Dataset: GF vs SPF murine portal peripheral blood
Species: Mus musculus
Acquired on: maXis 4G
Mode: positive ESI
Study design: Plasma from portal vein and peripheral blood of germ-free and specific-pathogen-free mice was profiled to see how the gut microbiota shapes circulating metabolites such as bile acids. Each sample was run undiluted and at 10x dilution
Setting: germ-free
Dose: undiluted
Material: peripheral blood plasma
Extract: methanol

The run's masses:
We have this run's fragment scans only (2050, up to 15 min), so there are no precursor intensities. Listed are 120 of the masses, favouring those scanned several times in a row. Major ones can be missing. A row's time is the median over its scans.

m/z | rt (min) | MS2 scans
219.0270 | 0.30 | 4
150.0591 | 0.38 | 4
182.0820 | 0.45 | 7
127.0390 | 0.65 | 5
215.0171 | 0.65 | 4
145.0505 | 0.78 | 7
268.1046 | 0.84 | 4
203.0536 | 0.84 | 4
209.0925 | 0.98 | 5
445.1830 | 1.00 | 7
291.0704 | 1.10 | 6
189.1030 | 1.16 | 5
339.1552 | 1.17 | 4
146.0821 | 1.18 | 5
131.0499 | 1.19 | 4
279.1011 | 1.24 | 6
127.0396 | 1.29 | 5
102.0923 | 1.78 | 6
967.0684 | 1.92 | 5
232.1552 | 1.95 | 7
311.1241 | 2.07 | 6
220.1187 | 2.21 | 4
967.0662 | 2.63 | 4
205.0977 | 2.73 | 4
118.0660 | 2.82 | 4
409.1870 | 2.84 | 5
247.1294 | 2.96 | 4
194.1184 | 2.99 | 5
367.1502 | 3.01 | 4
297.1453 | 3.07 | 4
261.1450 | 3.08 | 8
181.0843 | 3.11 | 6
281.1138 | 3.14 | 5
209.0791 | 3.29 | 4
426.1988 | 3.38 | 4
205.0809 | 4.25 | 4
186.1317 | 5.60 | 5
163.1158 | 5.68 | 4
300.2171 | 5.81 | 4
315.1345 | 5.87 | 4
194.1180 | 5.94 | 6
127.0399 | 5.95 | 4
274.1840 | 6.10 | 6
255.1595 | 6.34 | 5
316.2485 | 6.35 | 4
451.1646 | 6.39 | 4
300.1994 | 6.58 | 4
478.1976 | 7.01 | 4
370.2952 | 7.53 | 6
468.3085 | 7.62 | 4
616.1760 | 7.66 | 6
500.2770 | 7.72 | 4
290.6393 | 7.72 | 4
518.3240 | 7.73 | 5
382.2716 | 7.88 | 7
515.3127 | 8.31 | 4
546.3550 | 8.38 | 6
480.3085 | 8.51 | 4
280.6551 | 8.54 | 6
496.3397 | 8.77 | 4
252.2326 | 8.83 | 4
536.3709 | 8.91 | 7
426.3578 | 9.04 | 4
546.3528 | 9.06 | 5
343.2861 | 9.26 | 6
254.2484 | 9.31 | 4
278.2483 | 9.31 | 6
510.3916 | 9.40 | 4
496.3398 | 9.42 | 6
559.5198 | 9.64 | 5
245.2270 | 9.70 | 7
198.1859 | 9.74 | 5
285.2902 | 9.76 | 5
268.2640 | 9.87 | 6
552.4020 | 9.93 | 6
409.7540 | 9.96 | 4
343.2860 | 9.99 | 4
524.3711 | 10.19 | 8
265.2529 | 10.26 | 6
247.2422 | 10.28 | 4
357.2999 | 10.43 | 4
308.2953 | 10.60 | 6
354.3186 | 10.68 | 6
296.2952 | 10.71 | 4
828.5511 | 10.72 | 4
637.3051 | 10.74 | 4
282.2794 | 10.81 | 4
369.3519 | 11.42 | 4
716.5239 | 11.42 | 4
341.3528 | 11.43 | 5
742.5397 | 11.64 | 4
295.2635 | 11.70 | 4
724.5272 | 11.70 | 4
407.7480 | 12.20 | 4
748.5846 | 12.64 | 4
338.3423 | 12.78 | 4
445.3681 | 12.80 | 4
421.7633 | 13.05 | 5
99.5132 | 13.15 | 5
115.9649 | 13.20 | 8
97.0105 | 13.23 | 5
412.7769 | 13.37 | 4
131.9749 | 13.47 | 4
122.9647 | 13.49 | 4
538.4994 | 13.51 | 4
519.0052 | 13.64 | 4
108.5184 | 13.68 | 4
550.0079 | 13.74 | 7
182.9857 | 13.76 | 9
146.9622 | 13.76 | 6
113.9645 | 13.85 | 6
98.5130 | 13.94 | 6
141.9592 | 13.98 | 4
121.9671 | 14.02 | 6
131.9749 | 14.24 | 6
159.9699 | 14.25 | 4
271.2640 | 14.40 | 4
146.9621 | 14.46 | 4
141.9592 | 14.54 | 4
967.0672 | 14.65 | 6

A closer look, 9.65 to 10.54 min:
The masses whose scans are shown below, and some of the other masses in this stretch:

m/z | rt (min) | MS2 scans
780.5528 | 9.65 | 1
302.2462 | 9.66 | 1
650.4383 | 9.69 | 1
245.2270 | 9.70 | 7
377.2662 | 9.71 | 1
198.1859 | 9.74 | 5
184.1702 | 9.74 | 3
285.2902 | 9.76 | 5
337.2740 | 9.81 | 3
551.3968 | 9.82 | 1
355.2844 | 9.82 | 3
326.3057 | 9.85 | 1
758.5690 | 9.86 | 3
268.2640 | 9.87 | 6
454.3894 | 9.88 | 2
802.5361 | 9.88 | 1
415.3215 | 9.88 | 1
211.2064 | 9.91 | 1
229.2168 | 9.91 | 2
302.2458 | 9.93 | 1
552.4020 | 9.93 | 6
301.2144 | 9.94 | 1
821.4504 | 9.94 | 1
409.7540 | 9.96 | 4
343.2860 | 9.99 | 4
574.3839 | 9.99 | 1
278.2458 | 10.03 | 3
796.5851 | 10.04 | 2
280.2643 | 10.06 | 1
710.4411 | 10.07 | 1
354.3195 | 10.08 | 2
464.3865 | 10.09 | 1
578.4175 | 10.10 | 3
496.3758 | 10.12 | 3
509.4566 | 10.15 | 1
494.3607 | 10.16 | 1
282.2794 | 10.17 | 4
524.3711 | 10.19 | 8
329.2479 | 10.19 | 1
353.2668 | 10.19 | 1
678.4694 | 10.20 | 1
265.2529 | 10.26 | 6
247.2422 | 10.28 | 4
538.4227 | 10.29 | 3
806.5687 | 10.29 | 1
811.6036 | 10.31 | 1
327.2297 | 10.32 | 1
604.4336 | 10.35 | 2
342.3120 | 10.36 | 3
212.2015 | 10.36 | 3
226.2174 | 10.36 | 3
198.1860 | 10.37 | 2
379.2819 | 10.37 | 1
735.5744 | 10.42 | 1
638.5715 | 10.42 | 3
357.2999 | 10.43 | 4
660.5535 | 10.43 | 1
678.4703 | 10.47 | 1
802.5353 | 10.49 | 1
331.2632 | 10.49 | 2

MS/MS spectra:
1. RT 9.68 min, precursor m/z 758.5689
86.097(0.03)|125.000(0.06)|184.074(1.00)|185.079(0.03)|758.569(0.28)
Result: Tentatively the lipid PC 34:2 (C42H80NO8P, [M+H]+). (p = 0.54).
Fragment ions: 758.569 = precursor | 184.074 = C5H15NO4P+ | 125.000 = C2H6O4P+

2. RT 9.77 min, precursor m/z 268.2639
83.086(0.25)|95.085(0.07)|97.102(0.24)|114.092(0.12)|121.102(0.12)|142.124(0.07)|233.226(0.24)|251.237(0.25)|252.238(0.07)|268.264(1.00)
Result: Best ion formula, uncertain: C17H34NO+. A better scan would help confirm this.

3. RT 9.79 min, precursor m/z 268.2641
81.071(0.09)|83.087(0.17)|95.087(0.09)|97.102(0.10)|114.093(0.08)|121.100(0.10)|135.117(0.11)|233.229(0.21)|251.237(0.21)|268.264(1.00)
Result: Best ion formula, uncertain: C17H34NO+. (p = 0.66).
Fragment ions: 268.264 = precursor | 251.237 = C17H31O+ (NH3 lost) | 135.117 = C10H15+ | 114.093 = C6H12NO+ | 97.102 = C7H13+ | 95.087 = C7H11+ | 83.087 = C6H11+ | 81.071 = C6H9+

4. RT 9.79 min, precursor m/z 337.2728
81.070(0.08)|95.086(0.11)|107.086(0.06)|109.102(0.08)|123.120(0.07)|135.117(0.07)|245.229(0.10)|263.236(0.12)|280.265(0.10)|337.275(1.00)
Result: Ion formula C21H37O3+; adduct and structure open.

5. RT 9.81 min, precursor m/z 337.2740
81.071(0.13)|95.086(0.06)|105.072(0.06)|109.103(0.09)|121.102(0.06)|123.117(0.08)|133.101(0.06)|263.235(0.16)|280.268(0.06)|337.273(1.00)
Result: Small ions: 133.101 C10H13+, 121.102 C9H13+, 95.086 C7H11+, 81.071 C6H9+.

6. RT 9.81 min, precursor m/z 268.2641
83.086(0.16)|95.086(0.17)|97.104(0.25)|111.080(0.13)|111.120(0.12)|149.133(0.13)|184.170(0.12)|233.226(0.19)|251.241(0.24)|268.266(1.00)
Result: Best ion formula, uncertain: C17H34NO+. A better scan would help confirm this.

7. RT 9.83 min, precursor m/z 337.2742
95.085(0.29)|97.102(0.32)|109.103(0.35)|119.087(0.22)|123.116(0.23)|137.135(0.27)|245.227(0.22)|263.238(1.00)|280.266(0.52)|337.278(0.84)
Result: Small ions: 97.102 C7H13+, 95.085 C7H11+.

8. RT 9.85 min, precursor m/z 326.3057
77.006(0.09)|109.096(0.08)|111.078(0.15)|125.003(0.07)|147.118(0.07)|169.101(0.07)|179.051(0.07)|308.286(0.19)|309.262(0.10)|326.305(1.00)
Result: Not annotated.

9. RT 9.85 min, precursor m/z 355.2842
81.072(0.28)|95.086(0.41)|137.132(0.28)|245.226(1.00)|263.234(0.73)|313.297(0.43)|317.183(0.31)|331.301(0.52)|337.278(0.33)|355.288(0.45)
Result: Ion formula C21H39O4+; adduct and structure open. Much of the strong signal is not assigned to this ion.

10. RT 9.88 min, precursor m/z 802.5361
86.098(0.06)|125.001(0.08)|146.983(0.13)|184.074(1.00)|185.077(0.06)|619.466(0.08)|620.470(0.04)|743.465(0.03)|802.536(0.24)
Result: Ion formula C44H78NNaO8P+; adduct and structure open. (p = 0.94).
Fragment ions: 802.536 = precursor | 146.983 = C2H5NaO4P+ | 86.098 = C5H12N+

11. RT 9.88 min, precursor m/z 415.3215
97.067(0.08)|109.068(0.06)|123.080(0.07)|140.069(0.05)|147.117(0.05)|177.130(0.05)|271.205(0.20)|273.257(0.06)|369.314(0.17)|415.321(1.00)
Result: Best ion formula, uncertain: C27H43O3+.

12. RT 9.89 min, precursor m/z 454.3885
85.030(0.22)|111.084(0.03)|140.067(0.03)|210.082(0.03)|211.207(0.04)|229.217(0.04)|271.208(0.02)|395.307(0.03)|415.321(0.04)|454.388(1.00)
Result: Unassigned.

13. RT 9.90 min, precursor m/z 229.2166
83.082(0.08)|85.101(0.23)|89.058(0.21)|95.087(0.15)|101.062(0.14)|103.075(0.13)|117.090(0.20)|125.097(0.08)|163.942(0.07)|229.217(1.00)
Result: Likely formula C14H28O2 ([M+H]+, ion C14H29O2+).

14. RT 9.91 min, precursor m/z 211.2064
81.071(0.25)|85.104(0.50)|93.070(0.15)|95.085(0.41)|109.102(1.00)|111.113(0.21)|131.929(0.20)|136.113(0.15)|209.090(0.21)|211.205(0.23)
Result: Best ion formula, uncertain: C14H27O+. This spectrum alone may not be enough to confirm it.

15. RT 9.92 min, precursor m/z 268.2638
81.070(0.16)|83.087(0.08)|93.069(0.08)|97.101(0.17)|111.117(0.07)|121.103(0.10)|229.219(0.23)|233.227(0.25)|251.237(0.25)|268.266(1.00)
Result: Best ion formula, uncertain: C17H34NO+.

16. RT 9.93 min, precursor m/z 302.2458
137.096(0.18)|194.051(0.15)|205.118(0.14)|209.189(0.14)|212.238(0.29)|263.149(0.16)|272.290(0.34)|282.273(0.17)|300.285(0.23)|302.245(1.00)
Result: Unknown.

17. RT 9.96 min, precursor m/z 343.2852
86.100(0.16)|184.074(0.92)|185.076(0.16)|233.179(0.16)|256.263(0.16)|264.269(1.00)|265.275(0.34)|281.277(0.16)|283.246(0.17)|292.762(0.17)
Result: Not annotated.

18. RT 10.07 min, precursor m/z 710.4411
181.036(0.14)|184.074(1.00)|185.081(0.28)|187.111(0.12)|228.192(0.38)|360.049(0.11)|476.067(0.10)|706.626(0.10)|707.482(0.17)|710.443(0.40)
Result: No annotation.

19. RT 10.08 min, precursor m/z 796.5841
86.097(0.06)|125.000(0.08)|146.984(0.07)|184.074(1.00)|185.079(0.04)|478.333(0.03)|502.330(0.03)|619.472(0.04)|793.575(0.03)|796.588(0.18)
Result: Likely formula C45H82NO8P ([M+H]+, ion C45H83NO8P+). (p = 0.94). Likely class: Glycerophospholipids.
Fragment ions: 796.588 = precursor | 619.472 = C34H68O7P+ | 184.074 = C5H15NO4P+ | 146.984 = C4H4O4P+ | 125.000 = C2H6O4P+ | 86.097 = C5H12N+

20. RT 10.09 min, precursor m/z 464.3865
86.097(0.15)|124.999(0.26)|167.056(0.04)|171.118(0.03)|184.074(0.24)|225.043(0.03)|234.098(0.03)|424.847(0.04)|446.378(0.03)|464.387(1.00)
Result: Best ion formula, uncertain: C25H55NO4P+. (p = 0.56).
Fragment ions: 464.387 = precursor | 446.378 = C25H53NO3P+ (H2O lost) | 184.074 = C5H15NO4P+ | 171.118 = C13H15+ | 86.097 = C5H12N+

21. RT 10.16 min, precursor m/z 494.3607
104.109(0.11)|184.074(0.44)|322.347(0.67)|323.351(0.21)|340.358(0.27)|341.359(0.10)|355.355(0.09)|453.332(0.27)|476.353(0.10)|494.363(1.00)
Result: Ion formula C25H53NO6P+; adduct and structure open. (p = 0.99). Likely class: Glycerophospholipids.
Fragment ions: 494.363 = precursor | 476.353 = C25H51NO5P+ (H2O lost) | 340.358 = C22H46NO+ | 322.347 = C22H44N+ | 184.074 = C5H15NO4P+

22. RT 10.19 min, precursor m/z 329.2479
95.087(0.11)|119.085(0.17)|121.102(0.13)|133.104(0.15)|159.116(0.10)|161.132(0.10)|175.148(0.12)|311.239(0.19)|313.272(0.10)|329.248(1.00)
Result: Ion formula C22H33O2+; adduct and structure open. (p = 1.00).
Fragment ions: 329.248 = precursor | 311.239 = C22H31O+ (H2O lost) | 175.148 = C13H19+ | 121.102 = C9H13+ | 119.085 = C9H11+ | 95.087 = C7H11+

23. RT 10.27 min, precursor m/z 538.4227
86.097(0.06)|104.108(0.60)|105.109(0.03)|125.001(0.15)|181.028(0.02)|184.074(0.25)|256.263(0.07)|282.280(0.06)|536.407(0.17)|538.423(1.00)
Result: Tentatively the lipid LPC O-20:0 (C28H60NO6P, [M+H]+). (p = 0.66).
Fragment ions: 538.423 = precursor | 282.280 = C18H36NO+ | 184.074 = C5H15NO4P+ | 181.028 = C5H10O5P+ | 125.001 = C2H6O4P+ | 104.108 = C5H14NO+ | 86.097 = C5H12N+

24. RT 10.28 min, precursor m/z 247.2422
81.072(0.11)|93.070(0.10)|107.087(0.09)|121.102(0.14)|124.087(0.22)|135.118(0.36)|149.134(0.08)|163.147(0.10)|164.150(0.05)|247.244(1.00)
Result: Ion formula C18H31+; adduct and structure open. A better scan would help confirm this. (p = 0.94).
Fragment ions: 247.244 = precursor | 149.134 = C11H17+ (C7H14 lost) | 135.118 = C10H15+ | 121.102 = C9H13+ | 107.087 = C8H11+ | 93.070 = C7H9+

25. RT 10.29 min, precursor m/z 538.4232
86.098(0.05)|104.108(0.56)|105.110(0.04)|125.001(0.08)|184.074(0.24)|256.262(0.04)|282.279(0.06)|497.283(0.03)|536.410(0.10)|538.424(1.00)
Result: Tentatively the lipid LPC O-20:0 (C28H60NO6P, [M+H]+). (p = 0.66).
Fragment ions: 538.424 = precursor | 184.074 = C5H15NO4P+ | 125.001 = C2H6O4P+ | 104.108 = C5H14NO+

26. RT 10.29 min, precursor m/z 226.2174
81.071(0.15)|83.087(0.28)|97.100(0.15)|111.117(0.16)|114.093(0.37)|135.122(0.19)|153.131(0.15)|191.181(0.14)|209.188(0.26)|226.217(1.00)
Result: Ion formula C14H28NO+; adduct and structure open. A better scan would help confirm this.

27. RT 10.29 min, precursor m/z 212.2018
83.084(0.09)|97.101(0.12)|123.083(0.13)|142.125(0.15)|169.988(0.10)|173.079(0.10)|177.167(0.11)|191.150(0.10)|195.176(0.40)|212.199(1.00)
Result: Mass differences fit NH3 to 195.176, H2O + NH3 to 177.167.

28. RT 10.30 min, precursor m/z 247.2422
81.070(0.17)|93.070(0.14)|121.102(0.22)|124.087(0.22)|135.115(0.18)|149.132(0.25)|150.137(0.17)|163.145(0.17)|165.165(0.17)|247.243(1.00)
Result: Best ion formula, uncertain: C18H31+.

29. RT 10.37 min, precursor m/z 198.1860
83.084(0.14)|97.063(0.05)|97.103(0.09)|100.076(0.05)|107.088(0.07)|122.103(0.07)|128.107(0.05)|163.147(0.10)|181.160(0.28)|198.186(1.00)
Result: Best ion formula, uncertain: C12H24NO+.

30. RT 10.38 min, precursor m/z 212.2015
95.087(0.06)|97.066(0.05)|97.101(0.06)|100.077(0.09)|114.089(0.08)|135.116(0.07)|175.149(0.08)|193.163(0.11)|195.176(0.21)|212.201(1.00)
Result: Best ion formula, uncertain: C13H26NO+.

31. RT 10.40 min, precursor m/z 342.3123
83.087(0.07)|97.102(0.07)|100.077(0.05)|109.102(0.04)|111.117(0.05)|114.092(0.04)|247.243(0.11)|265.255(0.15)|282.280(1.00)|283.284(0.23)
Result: Small ions: 97.102 C7H13+. Candidate ion formulas, none certain: C19H40N3O2+ 0.09.

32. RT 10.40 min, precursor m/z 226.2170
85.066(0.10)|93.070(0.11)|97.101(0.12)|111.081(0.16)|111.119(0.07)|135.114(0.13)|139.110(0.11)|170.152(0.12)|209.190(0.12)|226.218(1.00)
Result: Best ion formula, uncertain: C14H28NO+.

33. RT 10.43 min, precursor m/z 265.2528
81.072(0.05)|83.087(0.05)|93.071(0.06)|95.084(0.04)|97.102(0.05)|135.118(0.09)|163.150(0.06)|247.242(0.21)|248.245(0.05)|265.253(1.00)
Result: Ion formula C18H33O+; adduct and structure open. May be an in-source fragment.

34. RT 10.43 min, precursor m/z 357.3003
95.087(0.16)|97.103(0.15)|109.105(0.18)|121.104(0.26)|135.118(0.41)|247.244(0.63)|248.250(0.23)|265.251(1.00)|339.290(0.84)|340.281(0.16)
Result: Ion formula C21H41O4+; adduct and structure open. A better scan would help confirm this.

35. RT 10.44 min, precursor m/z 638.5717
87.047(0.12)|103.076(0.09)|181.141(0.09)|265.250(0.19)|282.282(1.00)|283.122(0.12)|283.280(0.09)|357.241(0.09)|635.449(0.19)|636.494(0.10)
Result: Best ion formula, uncertain: C39H76NO5+. (p = 0.76).
Fragment ions: 282.282 = C18H36NO+ | 103.076 = C5H11O2+

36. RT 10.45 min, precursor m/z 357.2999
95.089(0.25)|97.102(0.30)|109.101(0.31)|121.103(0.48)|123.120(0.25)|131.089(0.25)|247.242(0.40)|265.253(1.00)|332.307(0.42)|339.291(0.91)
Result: Ion formula C21H41O4+; adduct and structure open.

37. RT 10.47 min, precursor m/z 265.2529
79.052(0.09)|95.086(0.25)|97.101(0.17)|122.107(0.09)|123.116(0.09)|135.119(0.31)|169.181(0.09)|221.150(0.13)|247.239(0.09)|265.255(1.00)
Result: Ion formula C18H33O+; adduct and structure open. May be an in-source fragment.

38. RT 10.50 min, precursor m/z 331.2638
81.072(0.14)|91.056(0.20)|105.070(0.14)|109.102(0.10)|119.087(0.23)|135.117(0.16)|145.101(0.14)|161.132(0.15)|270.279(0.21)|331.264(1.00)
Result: Small ions: 135.117 C10H15+, 119.087 C9H11+, 109.102 C8H13+.

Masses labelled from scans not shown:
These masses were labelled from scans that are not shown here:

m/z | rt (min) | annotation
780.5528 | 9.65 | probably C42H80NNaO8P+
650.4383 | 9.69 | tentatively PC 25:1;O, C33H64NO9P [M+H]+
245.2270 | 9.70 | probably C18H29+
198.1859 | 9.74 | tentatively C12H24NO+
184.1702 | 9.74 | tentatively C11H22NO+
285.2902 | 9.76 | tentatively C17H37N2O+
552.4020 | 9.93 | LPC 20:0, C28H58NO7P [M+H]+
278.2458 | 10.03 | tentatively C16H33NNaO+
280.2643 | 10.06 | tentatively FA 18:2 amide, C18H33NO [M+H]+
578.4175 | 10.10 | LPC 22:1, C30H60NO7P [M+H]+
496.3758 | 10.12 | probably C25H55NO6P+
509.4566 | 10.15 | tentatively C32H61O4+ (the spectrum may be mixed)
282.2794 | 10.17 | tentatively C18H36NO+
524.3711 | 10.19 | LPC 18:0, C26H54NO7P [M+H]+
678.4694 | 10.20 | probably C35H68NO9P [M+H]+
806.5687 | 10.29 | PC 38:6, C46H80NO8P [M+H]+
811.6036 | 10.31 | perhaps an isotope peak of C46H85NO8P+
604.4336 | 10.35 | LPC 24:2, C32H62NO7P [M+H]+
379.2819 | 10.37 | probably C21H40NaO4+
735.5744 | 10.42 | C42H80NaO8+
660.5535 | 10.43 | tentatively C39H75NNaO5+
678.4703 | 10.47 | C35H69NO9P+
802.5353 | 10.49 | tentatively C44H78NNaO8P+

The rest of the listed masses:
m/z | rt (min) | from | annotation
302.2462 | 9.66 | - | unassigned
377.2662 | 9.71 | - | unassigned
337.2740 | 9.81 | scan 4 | probably C21H37O3+
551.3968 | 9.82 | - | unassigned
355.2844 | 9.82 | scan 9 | probably C21H39O4+ (the spectrum may be mixed)
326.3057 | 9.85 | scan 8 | unassigned
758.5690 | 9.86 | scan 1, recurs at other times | tentatively PC 34:2, C42H80NO8P [M+H]+ (perhaps background, or a peak's tail)
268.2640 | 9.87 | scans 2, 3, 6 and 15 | tentatively C17H34NO+
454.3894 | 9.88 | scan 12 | unassigned
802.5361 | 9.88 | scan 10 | C44H78NNaO8P+
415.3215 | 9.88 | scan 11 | tentatively C27H43O3+
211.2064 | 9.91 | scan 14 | tentatively C14H27O+
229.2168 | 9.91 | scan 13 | probably C14H28O2 [M+H]+
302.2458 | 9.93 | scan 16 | unassigned
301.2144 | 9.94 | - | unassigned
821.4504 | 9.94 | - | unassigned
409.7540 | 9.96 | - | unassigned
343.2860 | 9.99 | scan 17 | unassigned
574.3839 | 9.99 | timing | probably [M+Na]+ of the molecule that gives 552.4020 (LPC 20:0)
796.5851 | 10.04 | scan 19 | probably C45H82NO8P [M+H]+
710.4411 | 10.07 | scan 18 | unassigned
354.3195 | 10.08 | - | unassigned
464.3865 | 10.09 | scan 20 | tentatively C25H55NO4P+
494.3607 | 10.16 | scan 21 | C25H53NO6P+
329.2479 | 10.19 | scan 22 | C22H33O2+
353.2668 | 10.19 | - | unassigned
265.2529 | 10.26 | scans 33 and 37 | probably C18H33O+
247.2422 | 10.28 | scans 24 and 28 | probably C18H31+
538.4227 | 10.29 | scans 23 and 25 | tentatively LPC O-20:0, C28H60NO6P [M+H]+
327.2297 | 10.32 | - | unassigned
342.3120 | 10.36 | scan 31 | unassigned
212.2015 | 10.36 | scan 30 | tentatively C13H26NO+
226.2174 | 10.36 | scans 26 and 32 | probably C14H28NO+
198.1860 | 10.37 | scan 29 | tentatively C12H24NO+
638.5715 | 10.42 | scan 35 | tentatively C39H76NO5+
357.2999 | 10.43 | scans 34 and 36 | probably C21H41O4+
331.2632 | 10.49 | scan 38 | unassigned

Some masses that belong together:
- At 9.93 min, 2 masses probably come from one molecule, LPC 20:0 (C28H58NO7P): 552.4020 [M+H]+ and 574.3839 [M+Na]+.